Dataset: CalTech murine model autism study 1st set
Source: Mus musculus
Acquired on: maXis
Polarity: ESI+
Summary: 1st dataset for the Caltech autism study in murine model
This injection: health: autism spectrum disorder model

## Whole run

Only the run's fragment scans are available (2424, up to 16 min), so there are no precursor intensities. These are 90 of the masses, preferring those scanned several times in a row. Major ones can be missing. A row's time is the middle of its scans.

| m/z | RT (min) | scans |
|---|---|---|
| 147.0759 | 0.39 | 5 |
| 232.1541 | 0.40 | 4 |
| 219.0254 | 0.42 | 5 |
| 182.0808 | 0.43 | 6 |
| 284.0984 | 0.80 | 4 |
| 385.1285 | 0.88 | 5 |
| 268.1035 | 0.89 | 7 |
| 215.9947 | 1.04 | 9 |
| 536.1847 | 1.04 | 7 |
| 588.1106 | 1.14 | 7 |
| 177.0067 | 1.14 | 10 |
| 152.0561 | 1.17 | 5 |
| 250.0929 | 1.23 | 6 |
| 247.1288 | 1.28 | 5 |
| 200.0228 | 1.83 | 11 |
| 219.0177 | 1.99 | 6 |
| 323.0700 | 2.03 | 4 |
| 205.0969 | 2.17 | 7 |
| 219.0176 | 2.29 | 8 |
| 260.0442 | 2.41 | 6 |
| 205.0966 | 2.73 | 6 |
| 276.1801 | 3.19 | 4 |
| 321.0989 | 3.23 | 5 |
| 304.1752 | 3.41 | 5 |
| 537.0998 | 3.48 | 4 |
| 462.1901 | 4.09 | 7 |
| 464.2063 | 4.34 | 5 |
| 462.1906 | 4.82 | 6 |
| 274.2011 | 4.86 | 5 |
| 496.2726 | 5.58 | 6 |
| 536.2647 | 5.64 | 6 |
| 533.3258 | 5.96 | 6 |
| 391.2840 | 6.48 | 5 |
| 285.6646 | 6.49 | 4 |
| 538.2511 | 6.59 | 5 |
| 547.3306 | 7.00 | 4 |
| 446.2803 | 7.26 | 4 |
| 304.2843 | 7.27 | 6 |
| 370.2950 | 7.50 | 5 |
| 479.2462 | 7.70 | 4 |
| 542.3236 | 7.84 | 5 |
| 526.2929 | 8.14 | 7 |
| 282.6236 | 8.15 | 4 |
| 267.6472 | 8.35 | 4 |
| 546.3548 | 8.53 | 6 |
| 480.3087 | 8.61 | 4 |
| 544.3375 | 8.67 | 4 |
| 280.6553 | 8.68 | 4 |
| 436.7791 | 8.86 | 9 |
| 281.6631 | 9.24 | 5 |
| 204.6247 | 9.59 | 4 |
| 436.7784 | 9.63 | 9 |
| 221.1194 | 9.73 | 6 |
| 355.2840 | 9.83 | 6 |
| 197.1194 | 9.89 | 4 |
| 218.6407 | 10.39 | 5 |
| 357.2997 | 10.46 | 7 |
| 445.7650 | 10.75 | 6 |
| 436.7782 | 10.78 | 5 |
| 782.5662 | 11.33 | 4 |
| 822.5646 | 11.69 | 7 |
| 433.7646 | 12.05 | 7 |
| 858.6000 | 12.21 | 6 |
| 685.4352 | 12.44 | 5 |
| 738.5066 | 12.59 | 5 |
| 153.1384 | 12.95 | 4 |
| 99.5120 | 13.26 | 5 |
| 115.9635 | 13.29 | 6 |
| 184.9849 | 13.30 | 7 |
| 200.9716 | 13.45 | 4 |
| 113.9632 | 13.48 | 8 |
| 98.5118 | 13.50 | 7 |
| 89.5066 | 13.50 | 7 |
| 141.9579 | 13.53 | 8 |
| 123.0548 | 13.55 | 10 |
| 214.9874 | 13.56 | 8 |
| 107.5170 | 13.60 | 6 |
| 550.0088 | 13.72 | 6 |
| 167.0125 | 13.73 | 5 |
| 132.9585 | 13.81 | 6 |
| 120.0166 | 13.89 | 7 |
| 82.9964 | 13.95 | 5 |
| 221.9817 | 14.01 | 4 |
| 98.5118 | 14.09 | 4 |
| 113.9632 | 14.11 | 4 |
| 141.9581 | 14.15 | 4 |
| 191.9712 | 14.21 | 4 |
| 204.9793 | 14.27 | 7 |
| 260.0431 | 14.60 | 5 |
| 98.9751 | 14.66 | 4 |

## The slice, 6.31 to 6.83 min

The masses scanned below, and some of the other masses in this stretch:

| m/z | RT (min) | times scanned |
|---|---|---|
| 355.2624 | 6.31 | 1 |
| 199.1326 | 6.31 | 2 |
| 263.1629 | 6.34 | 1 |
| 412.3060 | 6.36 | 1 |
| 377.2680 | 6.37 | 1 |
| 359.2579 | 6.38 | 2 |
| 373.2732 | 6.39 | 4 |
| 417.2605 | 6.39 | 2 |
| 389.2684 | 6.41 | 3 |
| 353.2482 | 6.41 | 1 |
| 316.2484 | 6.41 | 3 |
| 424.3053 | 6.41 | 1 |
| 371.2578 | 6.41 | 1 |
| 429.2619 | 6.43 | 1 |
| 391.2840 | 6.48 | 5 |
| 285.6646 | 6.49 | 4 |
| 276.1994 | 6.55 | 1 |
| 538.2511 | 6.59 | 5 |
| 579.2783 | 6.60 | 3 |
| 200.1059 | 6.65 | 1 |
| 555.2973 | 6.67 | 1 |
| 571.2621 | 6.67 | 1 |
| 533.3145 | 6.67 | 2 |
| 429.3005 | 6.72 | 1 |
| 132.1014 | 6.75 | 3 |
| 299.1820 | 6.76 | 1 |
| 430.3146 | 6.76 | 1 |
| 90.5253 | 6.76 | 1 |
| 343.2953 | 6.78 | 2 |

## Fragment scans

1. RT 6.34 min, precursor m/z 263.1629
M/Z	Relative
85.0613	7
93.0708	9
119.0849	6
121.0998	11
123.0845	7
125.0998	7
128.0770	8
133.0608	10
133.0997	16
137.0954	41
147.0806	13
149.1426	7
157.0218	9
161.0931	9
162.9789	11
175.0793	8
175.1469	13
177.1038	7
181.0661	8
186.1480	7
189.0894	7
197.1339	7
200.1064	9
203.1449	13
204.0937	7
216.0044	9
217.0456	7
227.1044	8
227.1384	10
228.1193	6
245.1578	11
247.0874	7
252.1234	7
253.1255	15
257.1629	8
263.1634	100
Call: Tentative composition C16H23O3+.

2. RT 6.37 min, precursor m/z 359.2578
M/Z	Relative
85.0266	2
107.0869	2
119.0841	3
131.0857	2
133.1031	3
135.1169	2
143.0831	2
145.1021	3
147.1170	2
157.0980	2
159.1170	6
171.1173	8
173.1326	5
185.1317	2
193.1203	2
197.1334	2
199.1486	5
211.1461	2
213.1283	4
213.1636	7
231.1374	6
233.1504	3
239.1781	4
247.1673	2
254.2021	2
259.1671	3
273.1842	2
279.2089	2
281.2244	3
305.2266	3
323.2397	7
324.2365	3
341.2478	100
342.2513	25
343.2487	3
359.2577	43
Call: Ion formula C23H35O3+; adduct and structure open. Class: Steroids and steroid derivatives.
Peak assignments:
- m/z 159.1170 C12H15+
- m/z 171.1173 C13H15+ loss of C10H20O3
- m/z 173.1326 C13H17+ loss of C10H18O3
- m/z 199.1486 C15H19+ loss of C8H16O3
- m/z 213.1636 C16H21+ loss of C7H14O3
- m/z 231.1374 C15H19O2+ loss of C8H16O
- m/z 239.1781 C18H23+ loss of C5H12O3
- m/z 341.2478 C23H33O2+ loss of H2O
- m/z 359.2577 C23H35O3+ (precursor)

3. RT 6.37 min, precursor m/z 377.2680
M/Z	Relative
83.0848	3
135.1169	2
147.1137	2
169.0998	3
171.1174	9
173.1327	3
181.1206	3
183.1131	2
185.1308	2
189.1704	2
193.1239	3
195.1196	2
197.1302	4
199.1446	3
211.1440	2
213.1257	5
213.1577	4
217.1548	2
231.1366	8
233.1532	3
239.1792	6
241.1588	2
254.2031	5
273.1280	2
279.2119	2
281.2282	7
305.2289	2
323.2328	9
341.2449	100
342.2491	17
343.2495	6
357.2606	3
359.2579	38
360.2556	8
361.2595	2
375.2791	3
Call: Ion formula C23H37O4+; adduct and structure open. This ion alone may not settle the call.
Peak assignments:
- m/z 171.1174 C13H15+
- m/z 231.1366 C15H19O2+ loss of C8H18O2
- m/z 341.2449 C23H33O2+ loss of 2 H2O
- m/z 359.2579 C23H35O3+ loss of H2O

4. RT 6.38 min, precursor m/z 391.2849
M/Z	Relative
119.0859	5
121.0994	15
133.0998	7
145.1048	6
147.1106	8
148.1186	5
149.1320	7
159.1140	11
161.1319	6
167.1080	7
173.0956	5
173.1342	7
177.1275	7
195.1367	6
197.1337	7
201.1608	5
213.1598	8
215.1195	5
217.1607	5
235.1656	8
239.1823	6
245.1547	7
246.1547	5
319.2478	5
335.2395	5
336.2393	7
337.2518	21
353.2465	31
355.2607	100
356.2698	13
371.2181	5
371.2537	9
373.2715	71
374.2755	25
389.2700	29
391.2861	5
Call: Ion formula C24H39O4+; adduct and structure open. Class: Steroids and steroid derivatives.
Peak assignments:
- m/z 119.0859 C9H11+
- m/z 133.0998 C10H13+
- m/z 149.1320 C11H17+
- m/z 161.1319 C12H17+
- m/z 173.0956 C12H13O+
- m/z 177.1275 C12H17O+
- m/z 195.1367 C12H19O2+ loss of C12H20O2
- m/z 337.2518 C24H33O+ loss of 3 H2O
- m/z 355.2607 C24H35O2+ loss of 2 H2O
- m/z 356.2698 C24H36O2+•
- m/z 373.2715 C24H37O3+ loss of H2O
- m/z 391.2861 C24H39O4+ (precursor)

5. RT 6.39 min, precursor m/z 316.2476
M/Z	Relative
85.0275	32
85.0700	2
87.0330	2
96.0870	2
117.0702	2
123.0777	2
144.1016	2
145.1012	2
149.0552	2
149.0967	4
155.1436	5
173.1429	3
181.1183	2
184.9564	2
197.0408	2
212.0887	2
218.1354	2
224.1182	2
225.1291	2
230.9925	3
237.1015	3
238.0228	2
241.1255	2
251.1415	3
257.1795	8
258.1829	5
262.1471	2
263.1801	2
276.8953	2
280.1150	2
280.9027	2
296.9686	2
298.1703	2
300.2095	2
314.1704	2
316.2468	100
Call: Ion formula C17H34NO4+; adduct and structure open. Class: Fatty Acyls.
Peak assignments:
- m/z 85.0275 C4H5O2+
- m/z 117.0702 C9H9+
- m/z 144.1016 C7H14NO2+ loss of C10H20O2
- m/z 145.1012 C11H13+
- m/z 149.0967 C10H13O+
- m/z 155.1436 C10H19O+ loss of C7H15NO3
- m/z 316.2468 C17H34NO4+ (precursor)

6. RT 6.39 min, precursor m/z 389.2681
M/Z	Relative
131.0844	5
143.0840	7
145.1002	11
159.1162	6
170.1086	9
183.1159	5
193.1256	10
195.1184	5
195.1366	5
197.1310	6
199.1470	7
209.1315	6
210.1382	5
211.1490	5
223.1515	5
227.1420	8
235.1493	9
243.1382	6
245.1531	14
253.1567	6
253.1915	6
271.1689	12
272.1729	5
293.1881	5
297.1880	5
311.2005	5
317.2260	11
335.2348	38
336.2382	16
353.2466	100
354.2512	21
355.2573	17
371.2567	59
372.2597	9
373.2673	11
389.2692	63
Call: Ion formula C24H37O4+; adduct and structure open. Class: Steroids and steroid derivatives.
Peak assignments:
- m/z 131.0844 C10H11+
- m/z 143.0840 C11H11+
- m/z 145.1002 C11H13+
- m/z 159.1162 C12H15+
- m/z 183.1159 C14H15+
- m/z 195.1366 C12H19O2+ loss of C12H18O2
- m/z 197.1310 C15H17+ loss of C9H20O4
- m/z 199.1470 C15H19+ loss of C9H18O4
- m/z 209.1315 C16H17+
- m/z 227.1420 C16H19O+ loss of C8H18O3
- m/z 243.1382 C16H19O2+ loss of C8H18O2
- m/z 245.1531 C16H21O2+ loss of C8H16O2
- m/z 271.1689 C18H23O2+ loss of C6H14O2
- m/z 293.1881 C21H25O+
- m/z 311.2005 C21H27O2+
- m/z 317.2260 C24H29+
- m/z 335.2348 C24H31O+ loss of 3 H2O
- m/z 353.2466 C24H33O2+ loss of 2 H2O
- m/z 371.2567 C24H35O3+ loss of H2O
- m/z 389.2692 C24H37O4+ (precursor)

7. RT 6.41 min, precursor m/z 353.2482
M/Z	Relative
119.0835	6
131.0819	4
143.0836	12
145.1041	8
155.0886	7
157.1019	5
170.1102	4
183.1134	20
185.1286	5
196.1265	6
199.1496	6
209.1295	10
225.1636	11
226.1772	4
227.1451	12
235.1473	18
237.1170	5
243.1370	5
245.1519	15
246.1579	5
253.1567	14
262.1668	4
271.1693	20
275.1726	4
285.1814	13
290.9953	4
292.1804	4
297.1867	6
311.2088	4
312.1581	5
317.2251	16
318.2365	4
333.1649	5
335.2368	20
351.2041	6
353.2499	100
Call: Neutral losses: H2O to 335.2368, 2 H2O to 317.2251, C4H8 to 297.1867. No confident formula. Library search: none.

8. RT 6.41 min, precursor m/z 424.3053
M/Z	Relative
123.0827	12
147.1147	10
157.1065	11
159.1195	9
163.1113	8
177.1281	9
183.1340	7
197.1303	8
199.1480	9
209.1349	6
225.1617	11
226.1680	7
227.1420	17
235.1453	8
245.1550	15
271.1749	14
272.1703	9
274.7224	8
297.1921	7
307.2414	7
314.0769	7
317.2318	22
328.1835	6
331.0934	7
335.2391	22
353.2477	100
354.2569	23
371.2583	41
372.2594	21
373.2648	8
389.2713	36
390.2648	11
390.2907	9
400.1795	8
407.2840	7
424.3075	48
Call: [M+NH4]+ of C24H38O5; probably 7-Ketodeoxycholic acid, CC(CCC(=O)O)C1CCC2C3C(=O)CC4CC(O)CCC4(C)C3CC(O)C12C or a near isomer. Class: Steroids and steroid derivatives. A better scan would help confirm this.
Ranked candidates for C24H38O5 [M+NH4]+:
- 7-Ketodeoxycholic acid, CC(CCC(=O)O)C1CCC2C3C(=O)CC4CC(O)CCC4(C)C3CC(O)C12C, p=38%
- none of these, p=62%
Peak assignments:
- m/z 163.1113 C11H15O+
- m/z 199.1480 C15H19+
- m/z 225.1617 C17H21+
- m/z 227.1420 C16H19O+
- m/z 307.2414 C23H31+
- m/z 317.2318 C17H33O5+ loss of C7H9N
- m/z 353.2477 C24H33O2+
- m/z 371.2583 C24H35O3+ loss of 2 H2O + NH3
- m/z 390.2648 C23H36NO4+
- m/z 424.3075 C24H42NO5+ (precursor)

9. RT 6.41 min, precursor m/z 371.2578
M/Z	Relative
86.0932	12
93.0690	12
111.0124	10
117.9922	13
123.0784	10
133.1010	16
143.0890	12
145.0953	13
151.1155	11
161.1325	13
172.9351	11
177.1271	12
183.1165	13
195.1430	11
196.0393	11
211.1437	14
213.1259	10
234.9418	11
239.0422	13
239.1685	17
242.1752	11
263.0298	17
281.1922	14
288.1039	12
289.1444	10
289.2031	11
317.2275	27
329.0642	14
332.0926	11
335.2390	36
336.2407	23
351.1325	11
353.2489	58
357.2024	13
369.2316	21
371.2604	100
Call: Neutral losses: 3 H2O to 317.2275. Low-mass fragments fit 161.1325 C12H17+, 133.1010 C10H13+, 93.0690 C7H9+. No confident formula. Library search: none.

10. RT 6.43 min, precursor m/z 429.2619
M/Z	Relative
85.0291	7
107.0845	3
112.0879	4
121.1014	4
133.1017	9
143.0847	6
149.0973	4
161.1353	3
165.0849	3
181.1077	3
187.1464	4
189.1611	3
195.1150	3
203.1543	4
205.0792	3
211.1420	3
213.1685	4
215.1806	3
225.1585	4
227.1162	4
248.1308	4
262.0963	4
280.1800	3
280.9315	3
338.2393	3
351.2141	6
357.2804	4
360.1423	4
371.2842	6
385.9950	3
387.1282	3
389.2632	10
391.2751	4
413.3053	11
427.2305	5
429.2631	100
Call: Comes out with scan 8, and together they fit one molecule, C24H38O5, as [M+NH4]+ there and [M+Na]+ here. Going by this scan only: Neutral losses: C6H6 to 351.2141. Low-mass fragments fit 143.0847 C11H11+, 133.1017 C10H13+, 121.1014 C9H13+, 107.0845 C8H11+, 85.0291 C4H5O2+. No confident formula. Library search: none.

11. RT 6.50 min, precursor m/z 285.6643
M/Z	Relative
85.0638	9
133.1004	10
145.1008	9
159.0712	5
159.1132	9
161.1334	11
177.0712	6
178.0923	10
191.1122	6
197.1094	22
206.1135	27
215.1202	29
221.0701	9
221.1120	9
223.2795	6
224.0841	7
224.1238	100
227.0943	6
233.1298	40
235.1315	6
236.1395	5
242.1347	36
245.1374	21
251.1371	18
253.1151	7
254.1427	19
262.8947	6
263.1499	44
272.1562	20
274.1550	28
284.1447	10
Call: No confident formula. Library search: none.

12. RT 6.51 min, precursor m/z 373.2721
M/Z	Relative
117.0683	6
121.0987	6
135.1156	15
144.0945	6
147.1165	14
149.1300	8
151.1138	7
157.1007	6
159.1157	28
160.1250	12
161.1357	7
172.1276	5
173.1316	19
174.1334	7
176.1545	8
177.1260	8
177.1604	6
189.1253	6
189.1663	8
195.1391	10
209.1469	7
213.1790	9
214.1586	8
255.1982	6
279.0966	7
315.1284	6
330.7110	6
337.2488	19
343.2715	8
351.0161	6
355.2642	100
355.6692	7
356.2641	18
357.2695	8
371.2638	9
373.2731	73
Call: Ion formula C24H37O3+; adduct and structure open. Class: Steroids and steroid derivatives.
Peak assignments:
- m/z 135.1156 C10H15+
- m/z 147.1165 C11H15+
- m/z 157.1007 C12H13+
- m/z 159.1157 C12H15+
- m/z 160.1250 C12H16+•
- m/z 173.1316 C13H17+
- m/z 177.1260 C12H17O+ loss of C12H20O2
- m/z 355.2642 C24H35O2+ loss of H2O
- m/z 373.2731 C24H37O3+ (precursor)

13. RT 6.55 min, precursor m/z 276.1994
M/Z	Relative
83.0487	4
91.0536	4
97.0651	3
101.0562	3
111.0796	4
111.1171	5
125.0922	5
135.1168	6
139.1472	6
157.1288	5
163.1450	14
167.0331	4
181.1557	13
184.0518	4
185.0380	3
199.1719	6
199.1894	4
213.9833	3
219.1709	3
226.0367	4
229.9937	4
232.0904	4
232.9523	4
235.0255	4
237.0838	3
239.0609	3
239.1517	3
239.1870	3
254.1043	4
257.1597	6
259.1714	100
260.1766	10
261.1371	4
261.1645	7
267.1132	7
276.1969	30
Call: Neutral losses: NH3 to 259.1714. Low-mass fragments fit 139.1472 C10H19+. Ranked ion formulas (unconfirmed): C14H30NO2S+, score 0.14. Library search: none.

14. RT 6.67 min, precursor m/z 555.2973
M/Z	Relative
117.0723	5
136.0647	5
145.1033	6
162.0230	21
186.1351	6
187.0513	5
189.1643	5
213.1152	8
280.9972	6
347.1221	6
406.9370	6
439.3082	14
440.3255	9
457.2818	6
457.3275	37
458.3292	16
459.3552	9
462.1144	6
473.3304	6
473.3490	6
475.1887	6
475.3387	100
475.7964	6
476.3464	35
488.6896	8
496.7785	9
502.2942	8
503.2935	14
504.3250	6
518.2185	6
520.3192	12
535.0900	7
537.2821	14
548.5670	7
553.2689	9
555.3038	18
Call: Ion formula C27H48NaO8S+; adduct and structure open. Class: Steroids and steroid derivatives.
Peak assignments:
- m/z 117.0723 C6H13S+
- m/z 145.1033 C8H17S+
- m/z 189.1643 C14H21+
- m/z 457.2818 C21H45O8S+ loss of C6H3Na
- m/z 457.3275 C27H46NaO4+ loss of H2O4S
- m/z 475.3387 C27H48NaO5+ loss of SO3
- m/z 537.2821 C27H46NaO7S+ loss of H2O

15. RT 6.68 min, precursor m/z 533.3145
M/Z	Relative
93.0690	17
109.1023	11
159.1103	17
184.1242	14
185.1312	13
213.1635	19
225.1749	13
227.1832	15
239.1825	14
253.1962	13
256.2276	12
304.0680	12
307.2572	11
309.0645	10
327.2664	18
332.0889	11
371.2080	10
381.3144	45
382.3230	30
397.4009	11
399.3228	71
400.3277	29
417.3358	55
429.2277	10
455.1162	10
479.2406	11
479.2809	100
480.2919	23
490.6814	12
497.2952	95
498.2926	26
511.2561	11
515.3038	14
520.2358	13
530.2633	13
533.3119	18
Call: Ion C27H49O8S+, likely [M+H]+ of C27H48O8S; structure open.

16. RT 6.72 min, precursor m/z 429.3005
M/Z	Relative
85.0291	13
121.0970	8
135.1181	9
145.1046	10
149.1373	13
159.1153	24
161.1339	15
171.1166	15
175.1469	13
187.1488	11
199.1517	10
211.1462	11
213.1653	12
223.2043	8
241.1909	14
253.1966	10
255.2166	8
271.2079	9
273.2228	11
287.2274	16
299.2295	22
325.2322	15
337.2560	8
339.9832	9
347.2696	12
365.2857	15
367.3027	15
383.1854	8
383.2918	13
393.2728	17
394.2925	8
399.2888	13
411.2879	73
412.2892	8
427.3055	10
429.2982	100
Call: Ion formula C27H41O4+; adduct and structure open.

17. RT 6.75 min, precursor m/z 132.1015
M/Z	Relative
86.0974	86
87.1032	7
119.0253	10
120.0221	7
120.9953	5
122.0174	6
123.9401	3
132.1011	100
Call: Ion formula C6H14NO2+; adduct and structure open. A better scan would help confirm this.

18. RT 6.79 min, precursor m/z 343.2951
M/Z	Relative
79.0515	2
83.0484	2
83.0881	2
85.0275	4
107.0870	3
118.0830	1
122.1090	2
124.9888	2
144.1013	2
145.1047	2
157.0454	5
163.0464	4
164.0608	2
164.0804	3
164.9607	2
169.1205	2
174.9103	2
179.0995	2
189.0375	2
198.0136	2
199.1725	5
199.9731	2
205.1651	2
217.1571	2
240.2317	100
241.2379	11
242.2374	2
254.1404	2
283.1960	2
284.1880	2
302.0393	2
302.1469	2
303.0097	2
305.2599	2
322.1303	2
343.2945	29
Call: Ion formula C19H39N2O3+; adduct and structure open. Class: Carboxylic acids and derivatives. A better scan would help confirm this.
Peak assignments:
- m/z 85.0275 C4H5O2+
- m/z 240.2317 C15H30NO+ loss of C4H9NO2
- m/z 343.2945 C19H39N2O3+ (precursor)

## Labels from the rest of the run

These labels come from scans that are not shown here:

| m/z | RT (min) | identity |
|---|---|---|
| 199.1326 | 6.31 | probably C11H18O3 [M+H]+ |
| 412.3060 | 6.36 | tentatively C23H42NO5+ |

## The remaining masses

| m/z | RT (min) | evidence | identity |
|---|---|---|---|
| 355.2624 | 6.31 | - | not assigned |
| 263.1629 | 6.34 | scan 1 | tentatively C16H23O3+ |
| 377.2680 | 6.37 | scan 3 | probably C23H37O4+ |
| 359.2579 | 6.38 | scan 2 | C23H35O3+ |
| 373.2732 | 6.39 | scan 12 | C24H37O3+ |
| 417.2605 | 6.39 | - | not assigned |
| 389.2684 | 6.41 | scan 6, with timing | probably [M+H-H2O]+ of the molecule that gives 424.3053 (likely 7-Ketodeoxycholic acid or an isomer) |
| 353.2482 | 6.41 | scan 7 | not assigned |
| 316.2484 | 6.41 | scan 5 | C17H34NO4+ |
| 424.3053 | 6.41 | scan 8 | likely 7-Ketodeoxycholic acid or an isomer, C24H38O5 [M+NH4]+ |
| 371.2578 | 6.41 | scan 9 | not assigned |
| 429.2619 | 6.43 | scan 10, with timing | probably [M+Na]+ of the molecule that gives 424.3053 (likely 7-Ketodeoxycholic acid or an isomer) |
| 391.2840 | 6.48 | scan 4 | C24H39O4+ |
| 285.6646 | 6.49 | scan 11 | not assigned |
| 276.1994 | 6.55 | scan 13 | not assigned |
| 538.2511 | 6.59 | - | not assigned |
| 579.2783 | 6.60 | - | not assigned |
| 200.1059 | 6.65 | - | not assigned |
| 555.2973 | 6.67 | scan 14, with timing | probably [M+Na]+ of the molecule that gives 533.3145 (C27H48O8S) |
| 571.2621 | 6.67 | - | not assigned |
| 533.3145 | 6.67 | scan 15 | probably C27H48O8S [M+H]+ |
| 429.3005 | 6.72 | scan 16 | probably C27H41O4+ |
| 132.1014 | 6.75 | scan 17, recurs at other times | probably C6H14NO2+ (perhaps background, or a peak's tail) |
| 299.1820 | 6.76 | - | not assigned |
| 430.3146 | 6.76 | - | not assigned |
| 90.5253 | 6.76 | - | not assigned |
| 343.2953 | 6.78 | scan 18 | probably C19H39N2O3+ |

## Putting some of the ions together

- At 6.41 min, 3 masses probably come from one molecule, likely 7-Ketodeoxycholic acid or an isomer (C24H38O5): 424.3053 [M+NH4]+, 429.2619 [M+Na]+ and 389.2684 [M+H-H2O]+.
- At 6.67 min, 2 masses probably come from one molecule, C27H48O8S: 533.3145 [M+H]+ and 555.2973 [M+Na]+.